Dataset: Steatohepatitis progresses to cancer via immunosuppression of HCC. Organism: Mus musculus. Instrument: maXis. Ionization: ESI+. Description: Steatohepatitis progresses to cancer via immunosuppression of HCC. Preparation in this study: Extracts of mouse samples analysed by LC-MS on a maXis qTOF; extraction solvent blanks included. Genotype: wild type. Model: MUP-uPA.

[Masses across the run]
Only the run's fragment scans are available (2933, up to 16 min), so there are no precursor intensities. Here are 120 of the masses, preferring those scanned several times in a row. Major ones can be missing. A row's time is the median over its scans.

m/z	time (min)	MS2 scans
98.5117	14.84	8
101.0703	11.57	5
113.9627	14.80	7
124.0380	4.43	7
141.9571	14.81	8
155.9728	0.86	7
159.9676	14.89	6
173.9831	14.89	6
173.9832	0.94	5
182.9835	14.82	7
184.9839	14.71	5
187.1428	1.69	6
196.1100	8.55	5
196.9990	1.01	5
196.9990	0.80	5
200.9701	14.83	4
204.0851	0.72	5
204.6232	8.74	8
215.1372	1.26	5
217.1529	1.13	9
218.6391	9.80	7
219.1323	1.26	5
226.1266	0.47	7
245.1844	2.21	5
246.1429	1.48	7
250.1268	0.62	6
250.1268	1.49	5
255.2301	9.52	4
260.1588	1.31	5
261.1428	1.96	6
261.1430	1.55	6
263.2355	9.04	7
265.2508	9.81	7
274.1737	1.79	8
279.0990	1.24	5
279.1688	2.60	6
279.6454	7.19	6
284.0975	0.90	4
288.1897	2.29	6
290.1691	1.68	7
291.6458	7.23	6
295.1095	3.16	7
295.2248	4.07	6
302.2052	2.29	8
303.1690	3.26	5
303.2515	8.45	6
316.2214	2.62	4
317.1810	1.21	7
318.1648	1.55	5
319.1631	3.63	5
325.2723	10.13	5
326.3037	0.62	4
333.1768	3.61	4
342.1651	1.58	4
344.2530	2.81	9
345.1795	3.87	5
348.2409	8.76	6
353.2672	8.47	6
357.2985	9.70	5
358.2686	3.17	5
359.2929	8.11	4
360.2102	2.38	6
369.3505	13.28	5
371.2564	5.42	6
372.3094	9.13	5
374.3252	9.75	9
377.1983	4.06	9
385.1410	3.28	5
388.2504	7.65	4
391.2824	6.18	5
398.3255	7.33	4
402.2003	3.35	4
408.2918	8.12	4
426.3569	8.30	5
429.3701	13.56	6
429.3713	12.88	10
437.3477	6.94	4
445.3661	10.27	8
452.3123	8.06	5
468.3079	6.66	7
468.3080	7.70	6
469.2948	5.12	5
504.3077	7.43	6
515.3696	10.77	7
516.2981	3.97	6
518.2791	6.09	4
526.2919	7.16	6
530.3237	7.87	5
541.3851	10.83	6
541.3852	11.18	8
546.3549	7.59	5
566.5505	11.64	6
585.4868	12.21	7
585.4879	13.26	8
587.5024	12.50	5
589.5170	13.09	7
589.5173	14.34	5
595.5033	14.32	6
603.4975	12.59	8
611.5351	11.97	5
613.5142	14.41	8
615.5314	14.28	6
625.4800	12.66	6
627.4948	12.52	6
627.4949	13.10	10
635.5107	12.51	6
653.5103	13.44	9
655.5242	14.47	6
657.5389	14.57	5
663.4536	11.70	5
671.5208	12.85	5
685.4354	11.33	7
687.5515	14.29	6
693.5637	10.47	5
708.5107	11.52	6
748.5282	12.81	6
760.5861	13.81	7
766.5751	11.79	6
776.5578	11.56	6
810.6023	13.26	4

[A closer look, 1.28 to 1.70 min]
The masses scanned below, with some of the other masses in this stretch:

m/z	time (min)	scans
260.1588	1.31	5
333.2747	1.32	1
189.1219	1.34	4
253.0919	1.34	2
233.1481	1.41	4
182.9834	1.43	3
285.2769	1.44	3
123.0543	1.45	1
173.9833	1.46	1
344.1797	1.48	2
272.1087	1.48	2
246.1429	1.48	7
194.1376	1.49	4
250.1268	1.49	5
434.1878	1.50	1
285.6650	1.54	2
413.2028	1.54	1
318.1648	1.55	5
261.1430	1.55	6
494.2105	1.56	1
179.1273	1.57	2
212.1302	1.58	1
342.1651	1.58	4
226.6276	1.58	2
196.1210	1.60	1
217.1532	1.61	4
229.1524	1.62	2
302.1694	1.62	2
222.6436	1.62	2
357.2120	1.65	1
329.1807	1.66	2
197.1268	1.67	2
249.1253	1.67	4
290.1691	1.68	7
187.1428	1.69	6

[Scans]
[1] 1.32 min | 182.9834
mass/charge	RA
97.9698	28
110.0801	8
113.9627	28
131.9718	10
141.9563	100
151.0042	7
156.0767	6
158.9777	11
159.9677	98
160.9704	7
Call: Reads as inorganic or metal-containing ion. (p = 0.80)

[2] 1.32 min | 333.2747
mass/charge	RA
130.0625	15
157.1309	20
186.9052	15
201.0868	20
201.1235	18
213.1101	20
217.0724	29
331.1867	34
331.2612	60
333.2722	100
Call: No confident formula. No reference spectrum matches.

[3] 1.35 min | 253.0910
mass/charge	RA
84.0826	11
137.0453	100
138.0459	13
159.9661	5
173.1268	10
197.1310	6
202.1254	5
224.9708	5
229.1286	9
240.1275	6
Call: Tentative composition C10H13N4O4+. (p = 0.84).
Possible structures for C10H12N4O4 [M+H]+ (probability): Deoxyinosine, O=c1[nH]cnc2c1ncn2C1CC(O)C(CO)O1, p=0.10; O=c1[nH]cnc2c1ncn2C1OC(CO)CC1O, p=0.05; not listed, p=0.85
Assigned peaks: 137.0453 C5H5N4O+

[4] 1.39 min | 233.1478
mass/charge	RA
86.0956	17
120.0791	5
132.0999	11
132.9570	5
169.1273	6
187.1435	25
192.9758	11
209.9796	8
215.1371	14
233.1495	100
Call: Ion C10H21N2O4+, likely [M+H]+ of C10H20N2O4; structure open. (p = 0.79). Class: Carboxylic acids and derivatives.
Possible structures for C10H20N2O4 [M+H]+ (probability): 2-[(3-amino-2-hydroxybutanoyl)amino]-4-methylpentanoic acid, CC(C)CC(NC(=O)C(O)C(C)N)C(=O)O, p=0.07; Threonylleucine, CC(C)CC(NC(=O)C(N)C(C)O)C(=O)O, p=0.03; not listed, p=0.90
Assigned peaks: 233.1495 C10H21N2O4+ (precursor); 215.1371 C10H19N2O3+; 187.1435 C9H19N2O2+; 132.0999 C6H14NO2+; 120.0791 C8H10N+; 86.0956 C5H12N+

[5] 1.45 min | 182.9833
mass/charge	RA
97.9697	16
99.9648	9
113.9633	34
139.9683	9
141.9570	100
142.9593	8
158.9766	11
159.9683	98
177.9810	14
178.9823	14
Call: Reads as inorganic or metal-containing ion. (p = 0.80)

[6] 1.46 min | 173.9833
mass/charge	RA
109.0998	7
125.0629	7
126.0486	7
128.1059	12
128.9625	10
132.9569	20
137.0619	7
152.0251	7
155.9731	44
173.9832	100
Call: Mass differences fit H2O to 155.9731, CH3NO to 128.9625. Candidate ion formulas, none certain: C5H4NO4S+ 0.58. The first would be C5H3NO4S as [M+H]+. If C5H4NO4S+: fragments: 132.9569 C3HO4S+, 128.9625 C4HO3S+. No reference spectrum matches.

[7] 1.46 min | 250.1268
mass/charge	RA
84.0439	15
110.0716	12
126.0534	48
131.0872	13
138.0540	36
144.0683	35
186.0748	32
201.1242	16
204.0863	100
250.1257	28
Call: Tentatively CCOC1OC(CO)C(O)C(O)C1NC(C)=O (C10H19NO6, [M+H]+). (p = 0.54). Class: Organooxygen compounds. A better scan would help confirm this.
Possible structures for C10H19NO6 [M+H]+ (probability): CCOC1OC(CO)C(O)C(O)C1NC(C)=O, p=0.54; COC1OC(CO)C(O)C(OC)C1NC(C)=O, p=0.04; not listed, p=0.42
Assigned peaks: 250.1257 C10H20NO6+ (precursor); 204.0863 C8H14NO5+; 186.0748 C8H12NO4+; 138.0540 C7H8NO2+; 126.0534 C6H8NO2+; 84.0439 C4H6NO+

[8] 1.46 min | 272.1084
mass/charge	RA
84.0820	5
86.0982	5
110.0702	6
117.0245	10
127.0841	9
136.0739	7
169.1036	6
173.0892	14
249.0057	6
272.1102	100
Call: Appears at about the same time as scan 7, and together they fit one molecule, C10H19NO6, as [M+H]+ there and [M+Na]+ here. The ion is then C10H19NNaO6+.

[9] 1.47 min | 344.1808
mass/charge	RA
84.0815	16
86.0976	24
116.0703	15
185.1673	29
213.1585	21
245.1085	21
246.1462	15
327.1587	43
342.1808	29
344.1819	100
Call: Small ions: 116.0703 C5H10NO2+, 84.0815 C5H10N+. Often a marker: 84.0815 (lysine or pipecolate immonium); isomers are possible. No confident formula. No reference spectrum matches.

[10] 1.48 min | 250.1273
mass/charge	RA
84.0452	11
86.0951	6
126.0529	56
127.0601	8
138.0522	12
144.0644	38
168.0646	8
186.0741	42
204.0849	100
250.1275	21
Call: Tentatively CCOC1OC(CO)C(O)C(O)C1NC(C)=O (C10H19NO6, [M+H]+). (p = 0.60). Class: Organooxygen compounds.
Possible structures for C10H19NO6 [M+H]+ (probability): CCOC1OC(CO)C(O)C(O)C1NC(C)=O, p=0.60; not listed, p=0.40
Assigned peaks: 250.1275 C10H20NO6+ (precursor); 204.0849 C8H14NO5+; 186.0741 C8H12NO4+; 168.0646 C8H10NO3+; 144.0644 C6H10NO3+; 126.0529 C6H8NO2+; 86.0951 C5H12N+; 84.0452 C4H6NO+

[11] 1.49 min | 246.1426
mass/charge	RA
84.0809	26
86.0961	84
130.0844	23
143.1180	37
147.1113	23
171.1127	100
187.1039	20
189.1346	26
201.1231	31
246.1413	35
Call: Tentative composition C10H20N3O4+. A better scan would help confirm this. (p = 0.72).
Assigned peaks: 246.1413 C10H20N3O4+ (precursor); 201.1231 C9H17N2O3+; 171.1127 C8H15N2O2+; 147.1113 C6H15N2O2+; 143.1180 C7H15N2O+; 130.0844 C6H12NO2+; 86.0961 C5H12N+; 84.0809 C5H10N+

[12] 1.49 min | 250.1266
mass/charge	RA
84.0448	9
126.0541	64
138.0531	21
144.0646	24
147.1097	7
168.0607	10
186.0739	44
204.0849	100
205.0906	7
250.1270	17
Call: Tentatively CCOC1OC(CO)C(O)C(O)C1NC(C)=O (C10H19NO6, [M+H]+). (p = 0.60). Class: Organooxygen compounds.
Possible structures for C10H19NO6 [M+H]+ (probability): CCOC1OC(CO)C(O)C(O)C1NC(C)=O, p=0.60; not listed, p=0.40
Assigned peaks: 250.1270 C10H20NO6+ (precursor); 204.0849 C8H14NO5+; 186.0739 C8H12NO4+; 144.0646 C6H10NO3+; 138.0531 C7H8NO2+; 126.0541 C6H8NO2+; 84.0448 C4H6NO+

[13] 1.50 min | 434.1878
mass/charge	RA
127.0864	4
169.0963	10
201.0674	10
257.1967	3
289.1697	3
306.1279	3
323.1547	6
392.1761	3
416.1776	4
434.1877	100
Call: Tentative composition C17H32N5O4S2+. A better scan would help confirm this. (p = 0.75).
Assigned peaks: 434.1877 C17H32N5O4S2+ (precursor); 416.1776 C17H30N5O3S2+; 392.1761 C15H30N5O3S2+; 323.1547 C12H27N4O2S2+; 289.1697 C12H25N4O2S+; 169.0963 C8H13N2O2+; 127.0864 C6H11N2O+

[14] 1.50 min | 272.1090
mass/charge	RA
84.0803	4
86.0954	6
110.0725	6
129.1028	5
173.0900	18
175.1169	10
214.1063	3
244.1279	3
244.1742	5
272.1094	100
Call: Appears at about the same time as scan 7, and together they fit one molecule, C10H19NO6, as [M+H]+ there and [M+Na]+ here. That would make the ion C10H19NNaO6+.

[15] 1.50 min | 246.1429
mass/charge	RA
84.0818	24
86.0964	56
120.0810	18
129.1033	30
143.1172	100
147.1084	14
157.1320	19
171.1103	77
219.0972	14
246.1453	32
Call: Ion C10H20N3O4+, likely [M+H]+ of C10H19N3O4; structure open. A better scan would help confirm this. (p = 0.84).
Assigned peaks: 246.1453 C10H20N3O4+ (precursor); 171.1103 C8H15N2O2+; 157.1320 C8H17N2O+; 143.1172 C7H15N2O+; 120.0810 C8H10N+; 86.0964 C5H12N+

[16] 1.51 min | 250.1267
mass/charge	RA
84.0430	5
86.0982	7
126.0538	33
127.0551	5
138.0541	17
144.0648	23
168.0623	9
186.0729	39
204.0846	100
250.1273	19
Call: Tentatively CCOC1OC(CO)C(O)C(O)C1NC(C)=O (C10H19NO6, [M+H]+). (p = 0.60). Class: Organooxygen compounds.
Possible structures for C10H19NO6 [M+H]+ (probability): CCOC1OC(CO)C(O)C(O)C1NC(C)=O, p=0.60; not listed, p=0.40
Assigned peaks: 250.1273 C10H20NO6+ (precursor); 204.0846 C8H14NO5+; 144.0648 C6H10NO3+; 138.0541 C7H8NO2+; 126.0538 C6H8NO2+; 84.0430 C4H6NO+

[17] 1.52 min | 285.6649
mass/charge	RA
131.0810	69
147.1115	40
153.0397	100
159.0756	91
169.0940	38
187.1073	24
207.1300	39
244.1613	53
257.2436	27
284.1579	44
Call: No confident formula. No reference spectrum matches.

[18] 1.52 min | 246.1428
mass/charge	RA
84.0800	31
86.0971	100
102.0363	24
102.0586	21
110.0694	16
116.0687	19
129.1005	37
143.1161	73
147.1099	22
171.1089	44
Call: Tentative composition C10H20N3O4+. (p = 0.53). Class: Carboxylic acids and derivatives.
Possible structures for C10H19N3O4 [M+H]+ (probability): Gly-Leu-Gly, CC(C)CC(NC(=O)CN)C(=O)NCC(=O)O, p=0.32; not listed, p=0.68
Assigned peaks: 143.1161 C7H15N2O+; 129.1005 C6H13N2O+; 116.0687 C5H10NO2+; 110.0694 C5H8N3+; 86.0971 C5H12N+; 84.0800 C5H10N+

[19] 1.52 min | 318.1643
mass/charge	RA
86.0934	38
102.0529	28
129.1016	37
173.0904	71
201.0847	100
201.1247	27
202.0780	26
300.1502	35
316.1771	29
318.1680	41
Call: Ion C13H24N3O6+, likely [M+H]+ of C13H23N3O6; structure open. A better scan would help confirm this. (p = 0.87).
Assigned peaks: 201.0847 C8H13N2O4+; 173.0904 C7H13N2O3+; 129.1016 C6H13N2O+; 102.0529 C4H8NO2+

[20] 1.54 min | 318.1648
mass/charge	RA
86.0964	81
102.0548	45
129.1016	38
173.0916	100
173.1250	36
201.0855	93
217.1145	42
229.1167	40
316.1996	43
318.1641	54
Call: Tentative composition C13H24N3O6+. (p = 0.55).
Assigned peaks: 318.1641 C13H24N3O6+ (precursor); 229.1167 C10H17N2O4+; 201.0855 C8H13N2O4+; 173.0916 C7H13N2O3+; 129.1016 C6H13N2O+; 102.0548 C4H8NO2+; 86.0964 C5H12N+

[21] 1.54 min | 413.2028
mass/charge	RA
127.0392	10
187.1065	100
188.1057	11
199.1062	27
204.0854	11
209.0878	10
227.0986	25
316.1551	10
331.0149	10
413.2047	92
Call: Ion C18H29N4O7+, likely [M+H]+ of C18H28N4O7; structure open. A better scan would help confirm this. (p = 0.89).
Possible structures for C18H28N4O7 [M+H]+ (probability): CC(NC(=O)C1CCCN1C(=O)C(CCC(=O)O)NC(=O)C1CCCN1)C(=O)O (in silico), p=0.13; not listed, p=0.87
Assigned peaks: 413.2047 C18H29N4O7+ (precursor); 204.0854 C8H14NO5+; 199.1062 C9H15N2O3+; 188.1057 C12H14NO+; 187.1065 C8H15N2O3+; 127.0392 C6H7O3+

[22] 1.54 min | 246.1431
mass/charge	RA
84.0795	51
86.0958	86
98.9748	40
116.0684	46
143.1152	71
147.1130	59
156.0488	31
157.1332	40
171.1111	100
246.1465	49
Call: Tentative composition C10H20N3O4+. A better scan would help confirm this. (p = 0.71).
Possible structures for C10H19N3O4 [M+H]+ (probability): Gly-Leu-Gly, CC(C)CC(NC(=O)CN)C(=O)NCC(=O)O, p=0.17; Gly-Gly-Ile, CCC(C)C(NC(=O)CNC(=O)CN)C(=O)O, p=0.06; not listed, p=0.77
Assigned peaks: 171.1111 C8H15N2O2+; 157.1332 C8H17N2O+; 147.1130 C6H15N2O2+; 116.0684 C5H10NO2+; 86.0958 C5H12N+; 84.0795 C5H10N+

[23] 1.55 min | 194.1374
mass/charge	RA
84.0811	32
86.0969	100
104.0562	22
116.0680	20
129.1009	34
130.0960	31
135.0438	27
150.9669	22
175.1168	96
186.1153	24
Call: Small ions: 86.0969 C5H12N+. Often a marker: 86.0969 (leucine or isoleucine immonium); isomers are possible. No confident formula. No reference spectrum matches.

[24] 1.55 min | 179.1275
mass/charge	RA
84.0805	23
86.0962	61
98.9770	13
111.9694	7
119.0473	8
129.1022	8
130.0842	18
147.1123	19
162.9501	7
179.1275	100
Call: Small ions: 86.0962 C5H12N+, 84.0805 C5H10N+. Often a marker: 86.0962 (leucine or isoleucine immonium), 84.0805 (lysine or pipecolate immonium); isomers are possible. No confident formula. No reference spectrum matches.

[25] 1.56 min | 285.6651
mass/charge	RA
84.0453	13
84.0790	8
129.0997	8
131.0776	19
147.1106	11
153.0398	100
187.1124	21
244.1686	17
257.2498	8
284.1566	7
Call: Small ions: 84.0790 C5H10N+, 84.0453 C4H6NO+. No confident formula. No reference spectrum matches.

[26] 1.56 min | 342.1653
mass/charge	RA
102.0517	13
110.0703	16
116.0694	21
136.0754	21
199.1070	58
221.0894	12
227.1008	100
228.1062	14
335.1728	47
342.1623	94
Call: Ion C15H24N3O6+, likely [M+H]+ of C15H23N3O6; structure open. A better scan would help confirm this. (p = 0.90).
Possible structures for C15H23N3O6 [M+H]+ (probability): Pro-Glu-Pro, O=C(O)CCC(NC(=O)C1CCCN1)C(=O)N1CCCC1C(=O)O, p=0.20; not listed, p=0.80
Assigned peaks: 342.1623 C15H24N3O6+ (precursor); 227.1008 C10H15N2O4+; 221.0894 C11H13N2O3+; 199.1070 C9H15N2O3+; 136.0754 C8H10NO+; 116.0694 C5H10NO2+; 110.0703 C5H8N3+

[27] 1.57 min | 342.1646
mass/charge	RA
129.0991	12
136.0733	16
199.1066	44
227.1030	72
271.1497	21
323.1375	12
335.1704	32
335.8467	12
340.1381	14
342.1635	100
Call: Ion C15H24N3O6+, likely [M+H]+ of C15H23N3O6; structure open. A better scan would help confirm this. (p = 0.90).
Possible structures for C15H23N3O6 [M+H]+ (probability): Pro-Glu-Pro, O=C(O)CCC(NC(=O)C1CCCN1)C(=O)N1CCCC1C(=O)O, p=0.20; not listed, p=0.80
Assigned peaks: 342.1635 C15H24N3O6+ (precursor); 271.1497 C14H23O5+; 199.1066 C9H15N2O3+; 136.0733 C8H10NO+

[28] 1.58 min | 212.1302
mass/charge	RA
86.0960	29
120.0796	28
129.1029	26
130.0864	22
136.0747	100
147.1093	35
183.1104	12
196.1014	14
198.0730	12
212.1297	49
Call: Small ions: 130.0864 C6H12NO2+. No confident formula. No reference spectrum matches.

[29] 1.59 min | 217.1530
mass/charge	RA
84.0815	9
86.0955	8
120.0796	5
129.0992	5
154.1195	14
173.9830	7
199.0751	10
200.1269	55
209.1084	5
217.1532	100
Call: Ion C10H21N2O3+, likely [M+H]+ of C10H20N2O3; structure open. (p = 0.79). Class: Carboxylic acids and derivatives.
Assigned peaks: 217.1532 C10H21N2O3+ (precursor); 200.1269 C10H18NO3+; 120.0796 C8H10N+; 86.0955 C5H12N+; 84.0815 C5H10N+

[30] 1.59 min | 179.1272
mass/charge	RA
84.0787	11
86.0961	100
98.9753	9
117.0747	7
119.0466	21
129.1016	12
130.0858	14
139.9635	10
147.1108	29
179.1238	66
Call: Small ions: 86.0961 C5H12N+, 84.0787 C5H10N+. Often a marker: 86.0961 (leucine or isoleucine immonium); isomers are possible. No confident formula. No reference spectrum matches.

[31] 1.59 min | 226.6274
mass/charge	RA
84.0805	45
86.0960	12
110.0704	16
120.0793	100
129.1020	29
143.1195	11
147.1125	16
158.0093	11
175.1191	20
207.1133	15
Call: No confident formula. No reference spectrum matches.

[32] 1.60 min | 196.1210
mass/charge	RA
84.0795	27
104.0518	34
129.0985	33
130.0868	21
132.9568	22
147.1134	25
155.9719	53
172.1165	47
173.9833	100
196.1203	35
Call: Small ions: 130.0868 C6H12NO2+. No confident formula. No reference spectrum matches.

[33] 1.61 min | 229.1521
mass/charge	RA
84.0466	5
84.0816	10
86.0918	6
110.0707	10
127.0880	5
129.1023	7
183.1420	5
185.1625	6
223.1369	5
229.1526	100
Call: Tentative composition C11H21N2O3+. A better scan would help confirm this.

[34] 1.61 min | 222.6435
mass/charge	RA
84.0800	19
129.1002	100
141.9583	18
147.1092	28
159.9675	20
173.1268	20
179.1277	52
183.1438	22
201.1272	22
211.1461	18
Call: No confident formula. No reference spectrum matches.

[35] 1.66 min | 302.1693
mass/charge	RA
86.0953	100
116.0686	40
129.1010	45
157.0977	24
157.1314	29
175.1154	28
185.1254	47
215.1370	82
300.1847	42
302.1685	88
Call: Ion C13H24N3O5+, likely [M+H]+ of C13H23N3O5; structure open. (p = 0.83).
Assigned peaks: 302.1685 C13H24N3O5+ (precursor); 215.1370 C10H19N2O3+; 185.1254 C9H17N2O2+; 157.1314 C8H17N2O+; 129.1010 C6H13N2O+; 116.0686 C5H10NO2+; 86.0953 C5H12N+

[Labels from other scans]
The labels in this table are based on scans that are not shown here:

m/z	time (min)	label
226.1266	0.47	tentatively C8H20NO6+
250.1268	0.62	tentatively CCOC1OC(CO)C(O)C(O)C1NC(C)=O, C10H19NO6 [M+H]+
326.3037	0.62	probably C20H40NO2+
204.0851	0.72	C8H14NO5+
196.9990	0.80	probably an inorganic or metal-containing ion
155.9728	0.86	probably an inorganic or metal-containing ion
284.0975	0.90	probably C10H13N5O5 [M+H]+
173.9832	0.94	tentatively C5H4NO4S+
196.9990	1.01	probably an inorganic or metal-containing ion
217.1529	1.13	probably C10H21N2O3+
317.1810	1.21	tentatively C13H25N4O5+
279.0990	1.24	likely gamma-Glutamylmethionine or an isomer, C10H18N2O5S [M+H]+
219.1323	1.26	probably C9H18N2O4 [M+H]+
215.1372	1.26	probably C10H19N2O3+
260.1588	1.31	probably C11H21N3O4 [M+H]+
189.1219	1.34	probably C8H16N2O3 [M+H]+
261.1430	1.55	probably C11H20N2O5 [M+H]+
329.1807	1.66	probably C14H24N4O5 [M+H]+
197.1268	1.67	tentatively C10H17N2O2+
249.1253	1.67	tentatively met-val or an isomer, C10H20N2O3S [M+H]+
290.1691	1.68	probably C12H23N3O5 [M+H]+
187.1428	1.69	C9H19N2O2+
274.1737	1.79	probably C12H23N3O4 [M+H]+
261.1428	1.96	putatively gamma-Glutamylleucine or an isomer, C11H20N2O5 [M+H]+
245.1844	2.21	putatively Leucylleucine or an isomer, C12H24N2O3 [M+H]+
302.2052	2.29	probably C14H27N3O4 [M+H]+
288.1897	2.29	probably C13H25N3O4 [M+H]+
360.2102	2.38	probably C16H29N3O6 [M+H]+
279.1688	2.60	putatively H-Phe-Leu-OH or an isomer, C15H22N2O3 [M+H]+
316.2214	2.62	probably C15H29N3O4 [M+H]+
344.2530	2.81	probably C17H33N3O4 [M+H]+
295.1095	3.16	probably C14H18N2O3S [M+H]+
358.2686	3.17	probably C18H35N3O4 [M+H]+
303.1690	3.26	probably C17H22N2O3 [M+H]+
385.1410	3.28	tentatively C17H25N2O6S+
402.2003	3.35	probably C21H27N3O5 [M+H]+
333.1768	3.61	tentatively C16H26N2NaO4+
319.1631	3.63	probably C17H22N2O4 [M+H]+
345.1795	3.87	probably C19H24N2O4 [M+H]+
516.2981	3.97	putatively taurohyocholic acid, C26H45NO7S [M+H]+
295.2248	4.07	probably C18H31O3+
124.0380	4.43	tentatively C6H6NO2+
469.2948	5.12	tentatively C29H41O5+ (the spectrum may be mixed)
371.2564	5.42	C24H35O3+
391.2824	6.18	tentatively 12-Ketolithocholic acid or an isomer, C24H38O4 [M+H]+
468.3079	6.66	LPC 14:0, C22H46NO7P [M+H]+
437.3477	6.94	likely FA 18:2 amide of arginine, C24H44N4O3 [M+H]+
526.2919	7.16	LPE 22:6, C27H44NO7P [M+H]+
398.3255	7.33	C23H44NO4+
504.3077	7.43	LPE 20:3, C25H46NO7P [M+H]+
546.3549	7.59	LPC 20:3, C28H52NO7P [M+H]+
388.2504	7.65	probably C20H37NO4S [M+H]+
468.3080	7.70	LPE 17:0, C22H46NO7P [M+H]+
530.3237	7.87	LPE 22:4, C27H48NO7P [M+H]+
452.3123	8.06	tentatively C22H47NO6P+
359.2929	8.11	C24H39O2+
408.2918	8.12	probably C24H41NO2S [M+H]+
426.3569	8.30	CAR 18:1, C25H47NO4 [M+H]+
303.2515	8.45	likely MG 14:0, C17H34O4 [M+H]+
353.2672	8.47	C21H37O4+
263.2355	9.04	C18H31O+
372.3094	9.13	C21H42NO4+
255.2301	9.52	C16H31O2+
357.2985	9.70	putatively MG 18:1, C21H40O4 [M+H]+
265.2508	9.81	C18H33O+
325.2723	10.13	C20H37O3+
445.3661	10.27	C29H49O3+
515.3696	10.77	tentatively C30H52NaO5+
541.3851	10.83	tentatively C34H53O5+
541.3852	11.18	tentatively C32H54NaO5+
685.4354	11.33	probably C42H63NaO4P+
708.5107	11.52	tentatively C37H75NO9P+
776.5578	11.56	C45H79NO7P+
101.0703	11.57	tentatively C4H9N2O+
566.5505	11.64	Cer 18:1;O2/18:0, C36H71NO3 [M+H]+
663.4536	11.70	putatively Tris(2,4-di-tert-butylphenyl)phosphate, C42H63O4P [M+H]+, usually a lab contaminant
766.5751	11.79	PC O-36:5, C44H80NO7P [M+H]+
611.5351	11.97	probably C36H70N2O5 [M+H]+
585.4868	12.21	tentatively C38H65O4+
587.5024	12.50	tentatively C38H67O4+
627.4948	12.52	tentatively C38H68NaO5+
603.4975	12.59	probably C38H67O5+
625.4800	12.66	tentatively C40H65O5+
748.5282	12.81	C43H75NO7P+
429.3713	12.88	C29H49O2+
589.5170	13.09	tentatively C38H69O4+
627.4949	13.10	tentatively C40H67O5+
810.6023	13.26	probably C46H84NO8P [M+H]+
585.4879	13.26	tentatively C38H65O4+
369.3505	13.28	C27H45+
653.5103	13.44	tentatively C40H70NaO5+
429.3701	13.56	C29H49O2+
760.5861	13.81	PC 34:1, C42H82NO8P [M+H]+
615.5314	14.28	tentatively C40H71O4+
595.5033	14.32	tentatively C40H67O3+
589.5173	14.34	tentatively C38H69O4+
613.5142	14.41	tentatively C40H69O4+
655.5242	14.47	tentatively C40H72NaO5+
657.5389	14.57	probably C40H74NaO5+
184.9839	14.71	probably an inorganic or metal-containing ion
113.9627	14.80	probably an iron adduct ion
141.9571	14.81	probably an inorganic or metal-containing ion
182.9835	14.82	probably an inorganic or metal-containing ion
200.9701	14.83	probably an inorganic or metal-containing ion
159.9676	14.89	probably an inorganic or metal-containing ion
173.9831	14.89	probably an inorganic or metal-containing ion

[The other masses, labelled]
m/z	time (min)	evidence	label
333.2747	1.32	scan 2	not assigned
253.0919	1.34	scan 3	tentatively C10H13N4O4+
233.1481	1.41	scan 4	probably C10H20N2O4 [M+H]+
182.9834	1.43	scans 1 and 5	probably an inorganic or metal-containing ion
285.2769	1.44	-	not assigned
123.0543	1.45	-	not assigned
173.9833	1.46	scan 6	not assigned
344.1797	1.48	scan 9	not assigned
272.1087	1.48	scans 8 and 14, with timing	probably [M+Na]+ of the molecule that gives 250.1268 (tentatively CCOC1OC(CO)C(O)C(O)C1NC(C)=O)
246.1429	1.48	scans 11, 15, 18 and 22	probably C10H19N3O4 [M+H]+
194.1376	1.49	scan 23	not assigned
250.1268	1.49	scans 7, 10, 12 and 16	tentatively CCOC1OC(CO)C(O)C(O)C1NC(C)=O, C10H19NO6 [M+H]+
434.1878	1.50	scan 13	tentatively C17H32N5O4S2+
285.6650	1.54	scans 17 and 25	not assigned
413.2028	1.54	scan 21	probably C18H28N4O7 [M+H]+
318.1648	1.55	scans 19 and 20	probably C13H23N3O6 [M+H]+
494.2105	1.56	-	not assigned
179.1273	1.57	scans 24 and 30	not assigned
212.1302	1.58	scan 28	not assigned
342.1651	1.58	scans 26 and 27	probably C15H23N3O6 [M+H]+
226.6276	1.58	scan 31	not assigned
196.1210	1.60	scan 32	not assigned
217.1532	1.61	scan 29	probably C10H20N2O3 [M+H]+
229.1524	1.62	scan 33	tentatively C11H21N2O3+
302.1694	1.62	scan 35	probably C13H23N3O5 [M+H]+
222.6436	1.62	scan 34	not assigned
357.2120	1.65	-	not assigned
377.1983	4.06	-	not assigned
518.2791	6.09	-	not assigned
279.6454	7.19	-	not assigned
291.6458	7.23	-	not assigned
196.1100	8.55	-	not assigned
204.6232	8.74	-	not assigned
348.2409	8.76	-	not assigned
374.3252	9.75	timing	probably [M+NH4]+ of the molecule that gives 357.2985 (putatively MG 18:1)
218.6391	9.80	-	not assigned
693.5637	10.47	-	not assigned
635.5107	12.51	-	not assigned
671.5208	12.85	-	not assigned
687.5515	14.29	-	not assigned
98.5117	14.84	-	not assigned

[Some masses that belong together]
- At 1.49 min, 2 masses probably come from one molecule, tentatively CCOC1OC(CO)C(O)C(O)C1NC(C)=O (C10H19NO6): 250.1268 [M+H]+ and 272.1087 [M+Na]+.
- At 9.70 min, 2 masses probably come from one molecule, putatively MG 18:1 (C21H40O4): 357.2985 [M+H]+ and 374.3252 [M+NH4]+.